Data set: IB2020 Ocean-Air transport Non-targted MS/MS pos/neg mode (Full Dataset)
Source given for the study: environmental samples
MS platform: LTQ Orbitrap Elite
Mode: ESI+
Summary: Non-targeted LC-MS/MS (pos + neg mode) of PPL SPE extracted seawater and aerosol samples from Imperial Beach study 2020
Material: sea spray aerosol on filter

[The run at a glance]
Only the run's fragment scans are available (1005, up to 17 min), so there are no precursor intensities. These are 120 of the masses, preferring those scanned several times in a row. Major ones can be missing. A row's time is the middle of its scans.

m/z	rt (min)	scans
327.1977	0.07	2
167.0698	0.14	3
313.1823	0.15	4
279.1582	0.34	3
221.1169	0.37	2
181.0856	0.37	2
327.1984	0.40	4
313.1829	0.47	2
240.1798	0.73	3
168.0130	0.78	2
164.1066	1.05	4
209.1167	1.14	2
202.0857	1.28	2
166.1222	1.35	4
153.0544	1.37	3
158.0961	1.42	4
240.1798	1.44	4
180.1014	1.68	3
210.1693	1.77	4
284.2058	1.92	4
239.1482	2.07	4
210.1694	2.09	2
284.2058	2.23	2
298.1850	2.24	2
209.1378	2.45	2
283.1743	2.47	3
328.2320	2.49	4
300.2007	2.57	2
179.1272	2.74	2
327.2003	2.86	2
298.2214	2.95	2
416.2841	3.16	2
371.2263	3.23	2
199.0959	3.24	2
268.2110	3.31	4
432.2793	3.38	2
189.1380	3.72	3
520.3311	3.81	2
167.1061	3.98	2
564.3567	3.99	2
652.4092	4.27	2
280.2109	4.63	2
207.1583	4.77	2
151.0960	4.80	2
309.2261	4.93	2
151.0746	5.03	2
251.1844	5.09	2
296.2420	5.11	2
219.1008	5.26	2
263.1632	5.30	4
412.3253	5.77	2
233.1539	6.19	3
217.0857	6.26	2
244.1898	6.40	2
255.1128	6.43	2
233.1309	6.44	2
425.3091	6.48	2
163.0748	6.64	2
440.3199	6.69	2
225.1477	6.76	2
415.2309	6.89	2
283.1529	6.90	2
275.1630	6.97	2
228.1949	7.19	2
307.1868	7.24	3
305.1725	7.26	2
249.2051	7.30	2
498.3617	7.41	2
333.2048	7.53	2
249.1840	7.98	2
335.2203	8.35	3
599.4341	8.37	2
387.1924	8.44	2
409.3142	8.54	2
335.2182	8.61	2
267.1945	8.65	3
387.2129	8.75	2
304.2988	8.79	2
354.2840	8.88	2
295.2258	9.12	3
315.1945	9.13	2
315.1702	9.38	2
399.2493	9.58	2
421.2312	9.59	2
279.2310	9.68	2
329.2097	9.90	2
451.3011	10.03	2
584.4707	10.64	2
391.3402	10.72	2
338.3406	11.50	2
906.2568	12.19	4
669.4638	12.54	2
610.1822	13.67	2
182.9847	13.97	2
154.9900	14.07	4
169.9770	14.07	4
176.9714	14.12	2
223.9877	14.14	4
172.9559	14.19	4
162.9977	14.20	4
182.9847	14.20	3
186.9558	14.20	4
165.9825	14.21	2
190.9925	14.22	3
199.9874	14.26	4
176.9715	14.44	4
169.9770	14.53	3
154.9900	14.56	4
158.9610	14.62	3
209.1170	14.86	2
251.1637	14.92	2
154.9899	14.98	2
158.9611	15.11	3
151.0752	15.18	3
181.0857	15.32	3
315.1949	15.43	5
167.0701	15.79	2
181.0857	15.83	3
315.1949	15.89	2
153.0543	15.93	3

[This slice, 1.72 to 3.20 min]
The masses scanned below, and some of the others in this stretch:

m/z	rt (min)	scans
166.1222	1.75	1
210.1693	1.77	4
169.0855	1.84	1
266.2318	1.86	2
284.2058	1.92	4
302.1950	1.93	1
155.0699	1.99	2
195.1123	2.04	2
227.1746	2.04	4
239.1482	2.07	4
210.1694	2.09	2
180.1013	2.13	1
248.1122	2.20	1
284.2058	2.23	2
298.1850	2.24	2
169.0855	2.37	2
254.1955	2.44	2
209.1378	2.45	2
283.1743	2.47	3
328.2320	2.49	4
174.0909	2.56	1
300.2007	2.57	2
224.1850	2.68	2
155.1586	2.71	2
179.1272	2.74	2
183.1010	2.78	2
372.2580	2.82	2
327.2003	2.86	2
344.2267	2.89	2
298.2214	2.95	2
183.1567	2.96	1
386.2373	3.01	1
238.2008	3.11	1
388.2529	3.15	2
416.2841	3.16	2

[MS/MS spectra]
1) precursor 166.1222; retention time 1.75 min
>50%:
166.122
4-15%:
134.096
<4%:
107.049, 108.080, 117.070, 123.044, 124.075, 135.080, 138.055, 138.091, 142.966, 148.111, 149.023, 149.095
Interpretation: Ion formula C10H16NO+; adduct and structure open. Estimated probability 0.99.
Peak formulas, by exact mass:
- 166.122: C10H16NO+ (precursor)
- 149.095: C10H13O+ (NH3 lost)
- 148.111: C10H14N+ (H2O lost)
- 138.091: C8H12NO+ (C2H4 lost)
- 135.080: C9H11O+ (CH5N lost)
- 134.096: C9H12N+ (CH4O lost)
- 124.075: C7H10NO+ (C3H6 lost)
- 117.070: C9H9+
- 108.080: C7H10N+ (C3H6O lost)
- 107.049: C7H7O+ (C3H9N lost)

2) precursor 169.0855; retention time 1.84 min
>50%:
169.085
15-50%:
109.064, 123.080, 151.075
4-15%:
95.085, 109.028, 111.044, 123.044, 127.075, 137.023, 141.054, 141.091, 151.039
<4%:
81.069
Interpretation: Ion formula C9H13O3+; adduct and structure open. Estimated probability 1.00.
Peak formulas, by exact mass:
- 169.085: C9H13O3+ (precursor)
- 151.075: C9H11O2+ (H2O lost)
- 141.091: C8H13O2+ (CO lost)
- 141.054: C7H9O3+ (C2H4 lost)
- 127.075: C7H11O2+ (C2H2O lost)
- 123.080: C8H11O+ (CH2O2 lost)
- 123.044: C7H7O2+ (C2H6O lost)
- 111.044: C6H7O2+ (C3H6O lost)
- 109.064: C7H9O+ (C2H4O2 lost)
- 109.028: C6H5O2+ (C3H8O lost)
- 95.085: C7H11+ (C2H2O3 lost)
- 81.069: C6H9+ (C3H4O3 lost)

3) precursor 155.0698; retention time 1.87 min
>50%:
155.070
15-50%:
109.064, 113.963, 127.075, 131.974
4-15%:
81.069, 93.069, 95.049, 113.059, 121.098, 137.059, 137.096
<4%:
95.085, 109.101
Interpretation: Ion formula C8H11O3+; adduct and structure open. Estimated probability 0.99.
Peak formulas, by exact mass:
- 155.070: C8H11O3+ (precursor)
- 137.059: C8H9O2+ (H2O lost)
- 127.075: C7H11O2+ (CO lost)
- 113.059: C6H9O2+ (C2H2O lost)
- 109.064: C7H9O+ (CH2O2 lost)
- 95.049: C6H7O+ (C2H4O2 lost)
- 93.069: C7H9+ (CH2O3 lost)
- 81.069: C6H9+ (C2H2O3 lost)

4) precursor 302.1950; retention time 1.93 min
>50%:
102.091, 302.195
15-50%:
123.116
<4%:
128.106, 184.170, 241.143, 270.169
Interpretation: Tentatively CC1(C)CC(OC(=O)CCC(=O)O)CC(C)(C)N1CCO (C15H27NO5, [M+H]+). Estimated probability 0.64.
Chance of each structure for C15H27NO5 [M+H]+:
- CC1(C)CC(OC(=O)CCC(=O)O)CC(C)(C)N1CCO (0.64)
- CC1(C)CC(O)CC(C)(C)N1CCOC(=O)CCC(=O)O (0.05)
- CCON1C(C)(C)CC(OC(=O)CCC(=O)O)CC1(C)C (0.04)
- CC(O)N1C(C)(C)CC(OC(=O)CCC(=O)O)CC1(C)C (0.03)
- something else (0.24)
Peak formulas, by exact mass:
- 302.195: C15H28NO5+ (precursor)
- 123.116: C9H15+
- 102.091: C5H12NO+

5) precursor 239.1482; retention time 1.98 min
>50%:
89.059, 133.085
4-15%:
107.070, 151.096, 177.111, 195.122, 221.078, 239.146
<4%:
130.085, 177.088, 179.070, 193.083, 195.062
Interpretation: Ion formula C10H23O6+; adduct and structure open. May be an in-source fragment. Estimated probability 1.00.
Peak formulas, by exact mass:
- 239.146: C10H23O6+ (precursor)
- 195.122: C8H19O5+ (C2H4O lost)
- 177.111: C8H17O4+ (C2H6O2 lost)
- 151.096: C6H15O4+ (C4H8O2 lost)
- 133.085: C6H13O3+
- 107.070: C4H11O3+
- 89.059: C4H9O2+

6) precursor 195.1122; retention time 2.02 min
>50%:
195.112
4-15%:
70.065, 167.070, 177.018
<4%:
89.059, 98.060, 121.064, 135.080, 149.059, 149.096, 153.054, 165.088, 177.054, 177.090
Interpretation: Ion formula probably C10H15N2O2+.

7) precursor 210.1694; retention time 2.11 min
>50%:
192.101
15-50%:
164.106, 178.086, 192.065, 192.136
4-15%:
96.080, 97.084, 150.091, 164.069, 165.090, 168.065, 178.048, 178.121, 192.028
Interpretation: No confident formula. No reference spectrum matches.

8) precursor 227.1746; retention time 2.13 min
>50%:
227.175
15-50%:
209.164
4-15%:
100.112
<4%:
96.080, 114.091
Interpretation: C12H23N2O2+; most likely C12H22N2O2 as [M+H]+. No structure assigned. Estimated probability 0.93.
Chance of each structure for C12H22N2O2 [M+H]+:
- 1,8-diazacyclotetradeca-7,14-diene-7,14-diol, OC1=NCCCCCC(O)=NCCCCC1 (0.25)
- 1,8-diazacyclotetradecane-2,7-dione, O=C1CCCCC(=O)NCCCCCCN1 (0.11)
- 6-(3,4,5,6-tetrahydro-2H-azepin-7-ylamino)hexanoic acid, O=C(O)CCCCCNC1=NCCCCC1 (0.06)
- something else (0.58)
Peak formulas, by exact mass:
- 227.175: C12H23N2O2+ (precursor)
- 209.164: C12H21N2O+ (H2O lost)
- 114.091: C6H12NO+
- 100.112: C6H14N+
- 96.080: C6H10N+

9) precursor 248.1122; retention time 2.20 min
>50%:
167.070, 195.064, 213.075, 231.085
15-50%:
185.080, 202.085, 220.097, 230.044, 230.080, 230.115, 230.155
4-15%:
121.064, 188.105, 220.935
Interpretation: C10H18NO6+; most likely C10H14O6 as [M+NH4]+. No structure assigned. Estimated probability 0.89.
Peak formulas, by exact mass:
- 231.085: C10H15O6+ (NH3 lost)
- 213.075: C10H13O5+ (H2O + NH3 lost)
- 195.064: C10H11O4+ (2 H2O + NH3 lost)
- 185.080: C9H13O4+ (CH5NO2 lost)
- 167.070: C9H11O3+
- 121.064: C8H9O+

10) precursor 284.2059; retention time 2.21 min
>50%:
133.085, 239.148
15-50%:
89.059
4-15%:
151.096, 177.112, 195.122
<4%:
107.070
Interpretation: C12H30NO6+; most likely C12H26O6 as [M+NH4]+. No structure assigned. Estimated probability 0.92. Class: Organooxygen compounds.
Chance of each structure for C12H26O6 [M+NH4]+:
- 3,6,9,12,15-Pentaoxaheptadecan-1-ol, CCOCCOCCOCCOCCOCCO (0.52)
- something else (0.48)
Peak formulas, by exact mass:
- 239.148: C10H23O6+ (C2H7N lost)
- 195.122: C8H19O5+ (C4H11NO lost)
- 151.096: C6H15O4+
- 133.085: C6H13O3+
- 89.059: C4H9O2+

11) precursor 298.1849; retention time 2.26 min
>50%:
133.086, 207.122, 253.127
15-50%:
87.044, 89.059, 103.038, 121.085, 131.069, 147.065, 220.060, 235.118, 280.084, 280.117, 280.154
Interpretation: C12H28NO7+; most likely C12H24O7 as [M+NH4]+. No structure assigned. Estimated probability 0.76.
Chance of each structure for C12H24O7 [M+NH4]+:
- CCOC(=O)COCCOCCOCCOCCO (0.26)
- something else (0.74)
Peak formulas, by exact mass:
- 253.127: C10H21O7+ (C2H7N lost)
- 207.122: C9H19O5+ (C3H9NO2 lost)
- 147.065: C6H11O4+
- 133.086: C6H13O3+
- 131.069: C6H11O3+
- 121.085: C5H13O3+
- 103.038: C4H7O3+
- 89.059: C4H9O2+
- 87.044: C4H7O2+

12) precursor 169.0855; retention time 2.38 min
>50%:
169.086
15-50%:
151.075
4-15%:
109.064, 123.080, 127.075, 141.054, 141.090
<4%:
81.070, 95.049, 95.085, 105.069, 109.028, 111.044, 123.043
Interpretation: C9H13O3+; most likely C9H12O3 as [M+H]+. No structure assigned. Estimated probability 0.82.
Chance of each structure for C9H12O3 [M+H]+:
- 3-methyl-2-(3-oxobutyl)-2H-furan-5-one, CC(=O)CCC1OC(=O)C=C1C (0.13)
- 3,5-dimethyl-5-(2-oxopropyl)furan-2-one, CC(=O)CC1(C)C=C(C)C(=O)O1 (0.04)
- 8-oxaspiro[4.5]decane-7,9-dione, O=C1CC2(CCCC2)CC(=O)O1 (0.03)
- something else (0.80)
Peak formulas, by exact mass:
- 169.086: C9H13O3+ (precursor)
- 151.075: C9H11O2+ (H2O lost)
- 141.090: C8H13O2+ (CO lost)
- 141.054: C7H9O3+ (C2H4 lost)
- 127.075: C7H11O2+ (C2H2O lost)
- 123.080: C8H11O+ (CH2O2 lost)
- 123.043: C7H7O2+ (C2H6O lost)
- 111.044: C6H7O2+ (C3H6O lost)
- 109.064: C7H9O+ (C2H4O2 lost)
- 109.028: C6H5O2+ (C3H8O lost)
- 105.069: C8H9+ (CH2O2 + H2O lost)
- 95.085: C7H11+ (C2H2O3 lost)
- 95.049: C6H7O+ (C3H6O2 lost)
- 81.070: C6H9+ (C3H4O3 lost)

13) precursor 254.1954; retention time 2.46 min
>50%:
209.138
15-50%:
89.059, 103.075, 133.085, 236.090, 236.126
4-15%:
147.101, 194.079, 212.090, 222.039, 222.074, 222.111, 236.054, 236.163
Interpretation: C11H28NO5+; most likely C11H24O5 as [M+NH4]+. No structure assigned. Estimated probability 0.81. Class: Organooxygen compounds.
Chance of each structure for C11H24O5 [M+NH4]+:
- 1-[2-[2-(2-ethoxyethoxy)ethoxy]ethoxy]-2-methoxyethane, CCOCCOCCOCCOCCOC (0.15)
- something else (0.85)
Peak formulas, by exact mass:
- 209.138: C9H21O5+ (C2H7N lost)
- 133.085: C6H13O3+
- 103.075: C5H11O2+
- 89.059: C4H9O2+

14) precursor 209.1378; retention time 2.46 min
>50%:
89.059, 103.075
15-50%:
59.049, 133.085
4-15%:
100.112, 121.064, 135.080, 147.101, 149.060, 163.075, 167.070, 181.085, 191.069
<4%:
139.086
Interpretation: [M+H]+ of C9H20O5, probably COCCOCCOCCOCCO. Estimated probability 0.79. Class: Organooxygen compounds.
Chance of each structure for C9H20O5 [M+H]+:
- COCCOCCOCCOCCO (0.79)
- something else (0.21)
Peak formulas, by exact mass:
- 147.101: C7H15O3+ from *CCOCCOCCOC
- 133.085: C6H13O3+ (C3H8O2 lost)
- 121.064: C8H9O+
- 103.075: C5H11O2+ from *CCOCCOC
- 89.059: C4H9O2+
- 59.049: C3H7O+

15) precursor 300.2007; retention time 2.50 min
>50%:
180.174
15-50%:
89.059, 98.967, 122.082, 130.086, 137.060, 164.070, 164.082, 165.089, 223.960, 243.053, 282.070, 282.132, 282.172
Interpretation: Ion formula probably C12H30NO7+. A better scan would help confirm this.

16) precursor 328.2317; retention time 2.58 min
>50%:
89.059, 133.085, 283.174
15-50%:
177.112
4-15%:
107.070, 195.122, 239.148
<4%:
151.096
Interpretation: Tentatively CCOCCOCCOCCOCCOCCOCCO (C14H30O7, [M+NH4]+). Estimated probability 0.63. Class: Organooxygen compounds.
Chance of each structure for C14H30O7 [M+NH4]+:
- CCOCCOCCOCCOCCOCCOCCO (0.63)
- something else (0.37)
Peak formulas, by exact mass:
- 283.174: C12H27O7+ (C2H7N lost)
- 239.148: C10H23O6+ (C4H11NO lost)
- 195.122: C8H19O5+
- 177.112: C8H17O4+
- 133.085: C6H13O3+
- 107.070: C4H11O3+
- 89.059: C4H9O2+

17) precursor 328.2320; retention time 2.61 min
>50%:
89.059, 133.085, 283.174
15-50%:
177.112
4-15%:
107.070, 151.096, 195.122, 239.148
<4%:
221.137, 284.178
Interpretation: Tentatively CCOCCOCCOCCOCCOCCOCCO (C14H30O7, [M+NH4]+). Estimated probability 0.63. Class: Organooxygen compounds.
Chance of each structure for C14H30O7 [M+NH4]+:
- CCOCCOCCOCCOCCOCCOCCO (0.63)
- something else (0.37)
Peak formulas, by exact mass:
- 283.174: C12H27O7+ (C2H7N lost)
- 239.148: C10H23O6+ (C4H11NO lost)
- 195.122: C8H19O5+
- 177.112: C8H17O4+
- 151.096: C6H15O4+
- 133.085: C6H13O3+
- 107.070: C4H11O3+
- 89.059: C4H9O2+

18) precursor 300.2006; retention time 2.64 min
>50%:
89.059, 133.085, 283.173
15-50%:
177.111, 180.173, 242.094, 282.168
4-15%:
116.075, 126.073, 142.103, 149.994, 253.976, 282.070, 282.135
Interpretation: Tentatively Hexaethylene glycol, OCCOCCOCCOCCOCCOCCO or a related isomer (C12H26O7, [M+NH4]+). Estimated probability 0.60.
Chance of each structure for C12H26O7 [M+NH4]+:
- Hexaethylene glycol, OCCOCCOCCOCCOCCOCCO (0.39)
- something else (0.61)
Peak formulas, by exact mass:
- 283.173: C12H27O7+ (NH3 lost)
- 133.085: C6H13O3+
- 89.059: C4H9O2+

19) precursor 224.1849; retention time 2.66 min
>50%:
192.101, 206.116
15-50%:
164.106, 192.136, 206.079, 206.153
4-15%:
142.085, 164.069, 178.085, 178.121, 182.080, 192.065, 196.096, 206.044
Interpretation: No confident formula. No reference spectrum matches.

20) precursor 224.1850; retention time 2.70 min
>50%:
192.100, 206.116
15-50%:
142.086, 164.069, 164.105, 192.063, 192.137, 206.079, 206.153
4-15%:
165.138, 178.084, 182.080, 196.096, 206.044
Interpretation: Low-mass fragments fit 165.138 C10H17N2+. No confident formula. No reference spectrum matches.

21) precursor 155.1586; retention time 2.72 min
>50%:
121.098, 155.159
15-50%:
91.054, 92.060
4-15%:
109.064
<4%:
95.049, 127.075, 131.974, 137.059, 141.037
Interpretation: No confident formula. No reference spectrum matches.

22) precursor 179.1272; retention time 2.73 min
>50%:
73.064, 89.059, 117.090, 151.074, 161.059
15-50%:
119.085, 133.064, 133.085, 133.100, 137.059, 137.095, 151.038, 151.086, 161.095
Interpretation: Ion formula C8H19O4+; adduct and structure open.

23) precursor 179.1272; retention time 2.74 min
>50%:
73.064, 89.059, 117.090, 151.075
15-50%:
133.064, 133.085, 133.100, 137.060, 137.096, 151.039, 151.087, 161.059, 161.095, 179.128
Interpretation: Tentatively 2-[2-(2-Ethoxyethoxy)ethoxy]ethanol, CCOCCOCCOCCO (C8H18O4, [M+H]+).

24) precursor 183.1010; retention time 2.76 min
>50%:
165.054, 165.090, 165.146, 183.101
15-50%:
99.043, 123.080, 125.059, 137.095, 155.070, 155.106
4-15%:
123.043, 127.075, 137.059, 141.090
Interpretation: C10H15O3+; most likely C10H14O3 as [M+H]+. No structure assigned. Estimated probability 0.75.
Peak formulas, by exact mass:
- 183.101: C10H15O3+ (precursor)
- 165.090: C10H13O2+ (H2O lost)
- 155.106: C9H15O2+ (CO lost)
- 155.070: C8H11O3+ (C2H4 lost)
- 141.090: C8H13O2+ (C2H2O lost)
- 137.095: C9H13O+ (CH2O2 lost)
- 137.059: C8H9O2+ (C2H6O lost)
- 127.075: C7H11O2+ (C3H4O lost)
- 125.059: C7H9O2+ (C3H6O lost)
- 123.080: C8H11O+ (C2H4O2 lost)
- 123.043: C7H7O2+ (C3H8O lost)
- 99.043: C5H7O2+ (C5H8O lost)

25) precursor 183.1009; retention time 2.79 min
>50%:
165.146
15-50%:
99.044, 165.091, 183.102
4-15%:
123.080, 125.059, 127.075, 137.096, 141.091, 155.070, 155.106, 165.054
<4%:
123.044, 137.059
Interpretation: C10H15O3+; most likely C10H14O3 as [M+H]+. No structure assigned.

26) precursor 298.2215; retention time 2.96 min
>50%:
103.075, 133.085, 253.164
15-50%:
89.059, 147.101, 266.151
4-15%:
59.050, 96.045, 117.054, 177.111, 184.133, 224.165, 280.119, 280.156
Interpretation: C13H32NO6+; most likely C13H28O6 as [M+NH4]+. No structure assigned. Estimated probability 0.88.
Peak formulas, by exact mass:
- 253.164: C11H25O6+ (C2H7N lost)
- 184.133: C10H18NO2+
- 147.101: C7H15O3+
- 133.085: C6H13O3+
- 117.054: C5H9O3+
- 103.075: C5H11O2+
- 89.059: C4H9O2+
- 59.050: C3H7O+

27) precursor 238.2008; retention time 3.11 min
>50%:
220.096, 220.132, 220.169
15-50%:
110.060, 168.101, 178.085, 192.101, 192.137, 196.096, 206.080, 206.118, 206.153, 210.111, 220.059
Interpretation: No confident formula. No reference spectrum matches.

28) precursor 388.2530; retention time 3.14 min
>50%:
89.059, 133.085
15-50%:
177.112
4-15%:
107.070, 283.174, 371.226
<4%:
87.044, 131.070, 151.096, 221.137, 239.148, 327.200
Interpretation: [M+NH4]+ of C16H34O9, probably Octaethylene glycol, OCCOCCOCCOCCOCCOCCOCCOCCO. Estimated probability 0.89. Class: Organooxygen compounds.
Chance of each structure for C16H34O9 [M+NH4]+:
- Octaethylene glycol, OCCOCCOCCOCCOCCOCCOCCOCCO (0.89)
- something else (0.11)
Peak formulas, by exact mass:
- 371.226: C16H35O9+ (NH3 lost)
- 283.174: C12H27O7+ from *OCCOCCOCCOCCOCCOCCO
- 177.112: C8H17O4+ from *CCOCCOCCOCCO
- 133.085: C6H13O3+ from *CCOCCOCCO
- 107.070: C4H11O3+ from *OCCOCCO
- 89.059: C4H9O2+ from *CCOCCO

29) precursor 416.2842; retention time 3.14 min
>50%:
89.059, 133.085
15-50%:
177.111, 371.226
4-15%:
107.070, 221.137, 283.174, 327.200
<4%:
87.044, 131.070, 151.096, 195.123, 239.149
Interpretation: C18H42NO9+; most likely C18H38O9 as [M+NH4]+. No structure assigned. Estimated probability 0.84. Class: Organooxygen compounds.
Chance of each structure for C18H38O9 [M+NH4]+:
- 3,6,9,12,15,18,21,24-octaoxahexacosan-1-ol, CCOCCOCCOCCOCCOCCOCCOCCOCCO (0.41)
- something else (0.59)
Peak formulas, by exact mass:
- 371.226: C16H35O9+ (C2H7N lost)
- 327.200: C14H31O8+ (C4H11NO lost)
- 283.174: C12H27O7+
- 221.137: C10H21O5+
- 177.111: C8H17O4+
- 133.085: C6H13O3+
- 107.070: C4H11O3+
- 89.059: C4H9O2+

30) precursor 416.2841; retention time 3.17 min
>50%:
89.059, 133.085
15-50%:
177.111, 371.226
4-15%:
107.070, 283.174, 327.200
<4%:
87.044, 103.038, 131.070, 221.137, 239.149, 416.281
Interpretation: C18H42NO9+; most likely C18H38O9 as [M+NH4]+. No structure assigned. Estimated probability 0.84.
Chance of each structure for C18H38O9 [M+NH4]+:
- 3,6,9,12,15,18,21,24-octaoxahexacosan-1-ol, CCOCCOCCOCCOCCOCCOCCOCCOCCO (0.41)
- something else (0.59)
Peak formulas, by exact mass:
- 416.281: C18H42NO9+ (precursor)
- 371.226: C16H35O9+ (C2H7N lost)
- 327.200: C14H31O8+ (C4H11NO lost)
- 283.174: C12H27O7+
- 177.111: C8H17O4+
- 133.085: C6H13O3+
- 107.070: C4H11O3+
- 89.059: C4H9O2+

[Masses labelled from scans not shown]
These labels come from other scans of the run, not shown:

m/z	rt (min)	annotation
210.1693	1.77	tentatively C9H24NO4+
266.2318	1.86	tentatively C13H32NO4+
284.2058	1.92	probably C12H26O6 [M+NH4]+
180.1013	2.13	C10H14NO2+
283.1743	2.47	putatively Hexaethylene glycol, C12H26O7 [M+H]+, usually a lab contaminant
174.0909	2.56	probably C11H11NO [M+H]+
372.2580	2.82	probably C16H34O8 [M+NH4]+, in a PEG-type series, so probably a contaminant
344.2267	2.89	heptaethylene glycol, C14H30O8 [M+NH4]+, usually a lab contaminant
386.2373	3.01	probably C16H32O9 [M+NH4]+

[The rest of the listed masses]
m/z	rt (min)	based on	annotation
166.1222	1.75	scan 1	C10H16NO+
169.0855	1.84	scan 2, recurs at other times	C9H13O3+ (perhaps background, or a peak's tail)
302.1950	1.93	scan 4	tentatively CC1(C)CC(OC(=O)CCC(=O)O)CC(C)(C)N1CCO, C15H27NO5 [M+H]+, usually a lab contaminant
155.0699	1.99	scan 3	C8H11O3+
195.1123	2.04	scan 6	tentatively C10H15N2O2+
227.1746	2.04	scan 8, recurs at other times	probably C12H22N2O2 [M+H]+ (perhaps background, or a peak's tail)
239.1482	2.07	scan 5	C10H23O6+, in a PEG-type series, so probably a contaminant
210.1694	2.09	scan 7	unassigned
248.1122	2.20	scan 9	probably C10H14O6 [M+NH4]+
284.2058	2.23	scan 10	probably C12H26O6 [M+NH4]+, in a PEG-type series, so probably a contaminant
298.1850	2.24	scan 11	probably C12H24O7 [M+NH4]+
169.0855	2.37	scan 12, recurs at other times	probably C9H12O3 [M+H]+ (perhaps background, or a peak's tail)
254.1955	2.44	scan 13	probably C11H24O5 [M+NH4]+
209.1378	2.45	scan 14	likely COCCOCCOCCOCCO, C9H20O5 [M+H]+, usually a lab contaminant
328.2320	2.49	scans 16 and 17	tentatively CCOCCOCCOCCOCCOCCOCCO, C14H30O7 [M+NH4]+, usually a lab contaminant
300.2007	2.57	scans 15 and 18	tentatively Hexaethylene glycol or an isomer, C12H26O7 [M+NH4]+, usually a lab contaminant
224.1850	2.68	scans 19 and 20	unassigned
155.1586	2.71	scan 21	unassigned
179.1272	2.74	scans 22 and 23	tentatively 2-[2-(2-Ethoxyethoxy)ethoxy]ethanol, C8H18O4 [M+H]+, usually a lab contaminant
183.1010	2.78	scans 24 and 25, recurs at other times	probably C10H14O3 [M+H]+ (perhaps background, or a peak's tail)
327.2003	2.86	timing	probably [M+H]+ of the molecule that gives 344.2267 (heptaethylene glycol), usually a lab contaminant
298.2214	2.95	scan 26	probably C13H28O6 [M+NH4]+
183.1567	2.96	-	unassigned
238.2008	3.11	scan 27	unassigned
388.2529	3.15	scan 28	likely Octaethylene glycol, C16H34O9 [M+NH4]+, usually a lab contaminant
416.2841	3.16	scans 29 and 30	probably C18H38O9 [M+NH4]+, in a PEG-type series, so probably a contaminant

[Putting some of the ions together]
- At 2.89 min, 2 masses probably come from one molecule, heptaethylene glycol (C14H30O8), usually a lab contaminant: 344.2267 [M+NH4]+ and 327.2003 [M+H]+.